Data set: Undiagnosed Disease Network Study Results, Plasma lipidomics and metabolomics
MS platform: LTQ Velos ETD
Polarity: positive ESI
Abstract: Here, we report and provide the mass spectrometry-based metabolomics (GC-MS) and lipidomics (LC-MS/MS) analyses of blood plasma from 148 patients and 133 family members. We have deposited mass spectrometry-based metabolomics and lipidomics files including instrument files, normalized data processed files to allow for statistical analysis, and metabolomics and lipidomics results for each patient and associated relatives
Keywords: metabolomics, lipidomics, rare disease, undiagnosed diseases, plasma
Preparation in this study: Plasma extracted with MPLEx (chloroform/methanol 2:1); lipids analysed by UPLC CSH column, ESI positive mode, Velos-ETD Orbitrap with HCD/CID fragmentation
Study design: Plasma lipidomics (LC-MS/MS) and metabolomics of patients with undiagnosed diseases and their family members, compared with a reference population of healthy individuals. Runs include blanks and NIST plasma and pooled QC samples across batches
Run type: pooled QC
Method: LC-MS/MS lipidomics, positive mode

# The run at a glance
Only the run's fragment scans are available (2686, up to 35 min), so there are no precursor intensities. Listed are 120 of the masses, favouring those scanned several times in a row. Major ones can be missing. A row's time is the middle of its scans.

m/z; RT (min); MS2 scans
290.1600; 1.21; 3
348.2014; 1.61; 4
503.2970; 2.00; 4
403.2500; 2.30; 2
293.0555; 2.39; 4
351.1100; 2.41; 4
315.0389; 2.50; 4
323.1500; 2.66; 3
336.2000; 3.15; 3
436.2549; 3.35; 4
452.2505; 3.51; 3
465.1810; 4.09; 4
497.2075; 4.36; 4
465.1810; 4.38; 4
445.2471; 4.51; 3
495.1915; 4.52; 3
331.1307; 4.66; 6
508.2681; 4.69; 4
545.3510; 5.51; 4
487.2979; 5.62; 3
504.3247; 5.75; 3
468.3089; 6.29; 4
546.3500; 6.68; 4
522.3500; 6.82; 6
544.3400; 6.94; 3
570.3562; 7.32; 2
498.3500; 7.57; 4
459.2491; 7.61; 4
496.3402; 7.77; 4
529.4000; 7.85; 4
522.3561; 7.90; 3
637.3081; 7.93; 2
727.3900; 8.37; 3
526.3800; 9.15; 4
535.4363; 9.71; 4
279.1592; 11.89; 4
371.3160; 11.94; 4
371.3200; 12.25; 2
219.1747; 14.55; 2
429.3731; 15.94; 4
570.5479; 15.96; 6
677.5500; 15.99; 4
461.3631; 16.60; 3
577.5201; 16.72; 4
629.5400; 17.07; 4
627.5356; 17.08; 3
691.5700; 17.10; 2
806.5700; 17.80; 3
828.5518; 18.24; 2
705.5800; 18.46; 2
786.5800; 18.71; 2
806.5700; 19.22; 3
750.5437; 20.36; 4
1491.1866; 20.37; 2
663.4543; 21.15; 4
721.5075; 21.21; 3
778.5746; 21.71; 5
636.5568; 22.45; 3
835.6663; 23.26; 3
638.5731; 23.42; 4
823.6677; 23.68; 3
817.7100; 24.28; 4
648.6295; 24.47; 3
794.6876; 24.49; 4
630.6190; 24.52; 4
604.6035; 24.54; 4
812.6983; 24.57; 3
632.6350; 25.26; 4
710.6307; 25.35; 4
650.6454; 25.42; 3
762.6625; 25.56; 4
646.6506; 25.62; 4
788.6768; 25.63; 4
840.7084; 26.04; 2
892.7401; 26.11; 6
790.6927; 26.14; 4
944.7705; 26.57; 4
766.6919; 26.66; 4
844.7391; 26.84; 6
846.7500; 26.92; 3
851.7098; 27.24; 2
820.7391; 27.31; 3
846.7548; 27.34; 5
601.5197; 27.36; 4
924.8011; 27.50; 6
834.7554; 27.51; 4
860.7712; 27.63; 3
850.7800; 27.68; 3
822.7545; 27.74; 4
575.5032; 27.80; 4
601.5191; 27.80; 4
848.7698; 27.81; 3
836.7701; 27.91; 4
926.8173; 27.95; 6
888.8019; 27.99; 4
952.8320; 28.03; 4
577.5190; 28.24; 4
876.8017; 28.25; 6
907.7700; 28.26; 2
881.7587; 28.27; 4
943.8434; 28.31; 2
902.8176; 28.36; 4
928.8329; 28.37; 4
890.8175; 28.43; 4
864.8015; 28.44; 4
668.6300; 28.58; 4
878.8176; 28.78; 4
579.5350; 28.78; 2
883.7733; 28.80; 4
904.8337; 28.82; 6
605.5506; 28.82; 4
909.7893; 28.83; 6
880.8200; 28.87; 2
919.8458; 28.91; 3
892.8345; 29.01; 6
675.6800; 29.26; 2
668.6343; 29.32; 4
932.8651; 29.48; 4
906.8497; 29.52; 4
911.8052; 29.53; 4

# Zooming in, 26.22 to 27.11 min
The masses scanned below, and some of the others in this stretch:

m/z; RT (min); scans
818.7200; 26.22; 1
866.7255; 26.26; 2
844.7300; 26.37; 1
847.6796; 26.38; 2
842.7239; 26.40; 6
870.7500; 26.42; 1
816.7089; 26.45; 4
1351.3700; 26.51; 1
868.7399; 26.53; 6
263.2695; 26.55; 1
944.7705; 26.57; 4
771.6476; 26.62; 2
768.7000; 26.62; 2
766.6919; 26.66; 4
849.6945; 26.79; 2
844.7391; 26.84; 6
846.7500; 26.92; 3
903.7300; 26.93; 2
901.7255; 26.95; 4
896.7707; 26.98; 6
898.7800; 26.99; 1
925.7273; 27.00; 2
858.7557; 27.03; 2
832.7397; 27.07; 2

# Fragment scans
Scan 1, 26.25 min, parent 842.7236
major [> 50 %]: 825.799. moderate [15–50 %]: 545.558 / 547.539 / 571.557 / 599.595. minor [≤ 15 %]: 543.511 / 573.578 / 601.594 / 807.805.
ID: Composition C53H96NO6+; not identified further. This scan alone may not settle the call. Some main peaks are unassigned, so the spectrum may be mixed.

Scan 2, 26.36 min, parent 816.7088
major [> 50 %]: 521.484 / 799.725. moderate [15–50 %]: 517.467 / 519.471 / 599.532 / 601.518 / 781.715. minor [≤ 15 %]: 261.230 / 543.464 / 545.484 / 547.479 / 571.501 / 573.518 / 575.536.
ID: Ion formula probably C51H94NO6+. This scan alone may not settle the call.

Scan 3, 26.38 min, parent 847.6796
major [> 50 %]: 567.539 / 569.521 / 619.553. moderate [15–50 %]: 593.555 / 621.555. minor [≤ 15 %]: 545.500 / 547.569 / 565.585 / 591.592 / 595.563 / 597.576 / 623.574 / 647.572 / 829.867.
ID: Composition C53H92NaO6+; not identified further. This scan alone may not settle the call.

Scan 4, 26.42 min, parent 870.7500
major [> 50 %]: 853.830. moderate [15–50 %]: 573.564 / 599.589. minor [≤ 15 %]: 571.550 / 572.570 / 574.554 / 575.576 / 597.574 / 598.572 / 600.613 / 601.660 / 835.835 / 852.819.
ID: Ion formula probably C55H98NO6+. The selected precursor is its M+2 isotope peak.

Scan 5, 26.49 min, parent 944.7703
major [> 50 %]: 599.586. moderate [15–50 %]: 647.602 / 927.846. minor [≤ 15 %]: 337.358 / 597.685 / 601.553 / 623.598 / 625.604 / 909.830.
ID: Ion formula probably C61H102NO6+. Estimated probability 0.78.
Assigned peaks: m/z 623.598 C40H79O4+

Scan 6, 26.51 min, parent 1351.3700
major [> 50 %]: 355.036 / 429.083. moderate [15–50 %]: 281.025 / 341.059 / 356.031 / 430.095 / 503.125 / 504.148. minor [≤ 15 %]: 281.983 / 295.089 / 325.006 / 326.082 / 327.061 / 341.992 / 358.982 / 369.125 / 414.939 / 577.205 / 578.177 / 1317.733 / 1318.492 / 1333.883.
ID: Reads as siloxane background ion. This scan alone may not settle the call. Estimated probability 0.93.

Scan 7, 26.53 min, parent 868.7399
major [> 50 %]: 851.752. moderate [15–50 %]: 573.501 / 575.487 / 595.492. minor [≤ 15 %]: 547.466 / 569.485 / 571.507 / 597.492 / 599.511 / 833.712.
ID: Ion formula probably C55H98NO6+. This scan alone may not settle the call. Some main peaks are unassigned, so the spectrum may be mixed.

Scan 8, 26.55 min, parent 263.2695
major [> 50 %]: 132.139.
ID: Ion formula probably C14H35N2O2+. Estimated probability 0.66.
Assigned peaks: m/z 132.139 C7H18NO+

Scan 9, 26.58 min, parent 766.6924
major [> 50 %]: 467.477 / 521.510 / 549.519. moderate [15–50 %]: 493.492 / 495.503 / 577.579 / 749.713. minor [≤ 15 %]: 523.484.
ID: Ion formula probably C47H92NO6+. This scan alone may not settle the call.

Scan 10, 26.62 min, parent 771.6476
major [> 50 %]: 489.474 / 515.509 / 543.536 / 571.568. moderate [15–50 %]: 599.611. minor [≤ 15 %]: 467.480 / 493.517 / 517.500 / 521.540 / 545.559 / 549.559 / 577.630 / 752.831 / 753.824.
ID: Composition C47H88NaO6+; not identified further. Estimated probability 0.95. Class: Glycerolipids. This scan alone may not settle the call.
Assigned peaks: m/z 599.611 C40H80NaO+; m/z 577.630 C40H81O+; m/z 571.568 C36H75O4+; m/z 543.536 C34H71O4+; m/z 517.500 C35H65O2+

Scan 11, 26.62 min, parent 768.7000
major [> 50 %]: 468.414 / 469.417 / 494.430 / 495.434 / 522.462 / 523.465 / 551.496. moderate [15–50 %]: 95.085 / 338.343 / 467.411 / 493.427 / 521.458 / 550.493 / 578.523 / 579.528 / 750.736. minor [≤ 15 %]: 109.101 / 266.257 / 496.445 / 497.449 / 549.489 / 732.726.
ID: Ion formula probably C47H92NO6+. The selected precursor is its M+2 isotope peak.

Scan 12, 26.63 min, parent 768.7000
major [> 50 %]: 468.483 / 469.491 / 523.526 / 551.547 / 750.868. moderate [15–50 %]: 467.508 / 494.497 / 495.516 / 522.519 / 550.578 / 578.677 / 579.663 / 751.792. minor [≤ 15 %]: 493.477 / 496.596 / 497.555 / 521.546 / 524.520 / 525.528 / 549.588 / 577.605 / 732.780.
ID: Ion formula probably C47H92NO6+. The selected precursor is its M+2 isotope peak.

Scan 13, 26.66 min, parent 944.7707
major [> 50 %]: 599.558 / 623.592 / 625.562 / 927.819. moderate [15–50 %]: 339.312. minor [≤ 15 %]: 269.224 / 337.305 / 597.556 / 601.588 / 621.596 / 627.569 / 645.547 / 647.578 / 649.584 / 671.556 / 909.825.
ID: Ion formula probably C61H102NO6+.

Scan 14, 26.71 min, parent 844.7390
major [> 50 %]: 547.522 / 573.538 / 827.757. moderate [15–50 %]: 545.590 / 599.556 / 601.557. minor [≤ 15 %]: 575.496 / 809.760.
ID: Composition C53H98NO6+; not identified further. This scan alone may not settle the call.

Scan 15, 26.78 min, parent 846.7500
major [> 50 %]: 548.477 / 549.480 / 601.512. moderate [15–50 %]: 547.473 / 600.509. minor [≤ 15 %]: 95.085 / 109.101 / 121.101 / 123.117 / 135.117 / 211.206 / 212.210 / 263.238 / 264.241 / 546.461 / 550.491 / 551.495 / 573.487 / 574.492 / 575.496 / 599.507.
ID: Ion formula probably C53H98NO6+. The selected precursor is its M+2 isotope peak.

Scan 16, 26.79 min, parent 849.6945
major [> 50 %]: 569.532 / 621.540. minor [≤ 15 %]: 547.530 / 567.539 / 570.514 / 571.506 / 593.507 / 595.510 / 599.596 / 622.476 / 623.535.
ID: Ion formula probably C53H94NaO6+.
Assigned peaks: m/z 599.596 C38H79O4+; m/z 571.506 C36H68NaO3+; m/z 569.532 C39H69O2+

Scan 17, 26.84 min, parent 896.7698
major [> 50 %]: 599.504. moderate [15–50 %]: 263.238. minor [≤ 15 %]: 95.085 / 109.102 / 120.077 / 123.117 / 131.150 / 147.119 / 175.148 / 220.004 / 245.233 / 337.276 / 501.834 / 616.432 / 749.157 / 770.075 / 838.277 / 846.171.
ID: triacylglycerol; TG 54:6; C57H98O6; [M+NH4]+. Sum composition; the individual chains are not resolved.
Assigned peaks: m/z 599.504 C39H67O4+; m/z 337.276 C21H37O3+; m/z 263.238 C18H31O+; m/z 175.148 C13H19+; m/z 123.117 C9H15+; m/z 109.102 C8H13+; m/z 95.085 C7H11+

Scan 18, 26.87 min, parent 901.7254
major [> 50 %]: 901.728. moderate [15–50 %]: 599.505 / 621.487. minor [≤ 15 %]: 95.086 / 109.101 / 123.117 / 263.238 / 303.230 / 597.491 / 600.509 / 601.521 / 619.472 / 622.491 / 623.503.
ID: Comes out with scan 17, and the two masses fit one molecule, C57H98O6, as [M+NH4]+ there and [M+Na]+ here. The ion is then C57H98NaO6+.
Assigned peaks: m/z 901.728 C57H98NaO6+ precursor; m/z 601.521 C39H69O4+; m/z 599.505 C39H67O4+; m/z 597.491 C39H65O4+; m/z 303.230 C18H32NaO2+; m/z 263.238 C18H31O+; m/z 109.101 C8H13+; m/z 95.086 C7H11+

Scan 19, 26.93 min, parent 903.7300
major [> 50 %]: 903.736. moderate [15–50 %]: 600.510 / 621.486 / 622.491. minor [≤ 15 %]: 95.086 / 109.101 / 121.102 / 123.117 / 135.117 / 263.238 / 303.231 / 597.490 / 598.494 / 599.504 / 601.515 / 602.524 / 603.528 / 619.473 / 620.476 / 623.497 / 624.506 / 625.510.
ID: Fragments with one fitting formula: 135.117 C10H15+, 123.117 C9H15+, 121.102 C9H13+, 109.101 C8H13+, 95.086 C7H11+.

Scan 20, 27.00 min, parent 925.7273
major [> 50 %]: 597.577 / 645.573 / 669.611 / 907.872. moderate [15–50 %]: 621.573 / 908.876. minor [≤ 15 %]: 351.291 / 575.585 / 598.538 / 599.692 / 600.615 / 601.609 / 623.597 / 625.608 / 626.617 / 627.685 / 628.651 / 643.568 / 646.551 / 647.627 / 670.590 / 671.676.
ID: Composition C59H98NaO6+; not identified further. This scan alone may not settle the call.

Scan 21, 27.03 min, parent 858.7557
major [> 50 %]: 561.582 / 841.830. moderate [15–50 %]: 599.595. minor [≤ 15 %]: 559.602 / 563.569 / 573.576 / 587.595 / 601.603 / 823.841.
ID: Ion formula probably C54H100NO6+.

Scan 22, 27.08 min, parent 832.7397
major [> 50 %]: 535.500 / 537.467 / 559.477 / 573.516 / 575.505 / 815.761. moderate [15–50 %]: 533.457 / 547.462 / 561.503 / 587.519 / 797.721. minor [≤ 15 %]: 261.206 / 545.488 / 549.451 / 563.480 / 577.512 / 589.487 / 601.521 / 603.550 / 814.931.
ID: Composition C52H98NO6+; not identified further.

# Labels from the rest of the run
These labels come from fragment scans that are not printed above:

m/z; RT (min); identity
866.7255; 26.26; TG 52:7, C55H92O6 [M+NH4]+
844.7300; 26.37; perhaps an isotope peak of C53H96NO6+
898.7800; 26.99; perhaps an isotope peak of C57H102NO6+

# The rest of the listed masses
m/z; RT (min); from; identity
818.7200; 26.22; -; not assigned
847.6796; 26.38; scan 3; probably C53H92NaO6+
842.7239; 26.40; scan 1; probably C53H96NO6+ (the spectrum may be mixed)
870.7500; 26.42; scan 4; perhaps an isotope peak of C55H98NO6+
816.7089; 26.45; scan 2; tentatively C51H94NO6+
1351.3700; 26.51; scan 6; probably a siloxane background ion
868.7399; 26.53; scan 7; tentatively C55H98NO6+ (the spectrum may be mixed)
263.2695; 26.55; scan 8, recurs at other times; tentatively C14H35N2O2+ (perhaps background, or a peak's tail)
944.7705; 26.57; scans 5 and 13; tentatively C61H102NO6+
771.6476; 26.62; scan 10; probably C47H88NaO6+
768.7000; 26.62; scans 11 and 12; perhaps an isotope peak of C47H92NO6+
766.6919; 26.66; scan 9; tentatively C47H92NO6+
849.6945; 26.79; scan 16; tentatively C53H94NaO6+
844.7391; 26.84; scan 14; probably C53H98NO6+
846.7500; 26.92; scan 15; perhaps an isotope peak of C53H98NO6+
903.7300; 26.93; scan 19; not assigned
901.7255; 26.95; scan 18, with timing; probably [M+Na]+ of the molecule that gives 896.7707 (TG 54:6)
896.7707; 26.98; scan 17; TG 54:6, C57H98O6 [M+NH4]+
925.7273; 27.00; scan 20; probably C59H98NaO6+
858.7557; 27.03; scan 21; tentatively C54H100NO6+
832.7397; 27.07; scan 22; probably C52H98NO6+

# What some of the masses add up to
- At 26.98 min, 2 masses probably come from one molecule, TG 54:6 (C57H98O6): 896.7707 [M+NH4]+ and 901.7255 [M+Na]+.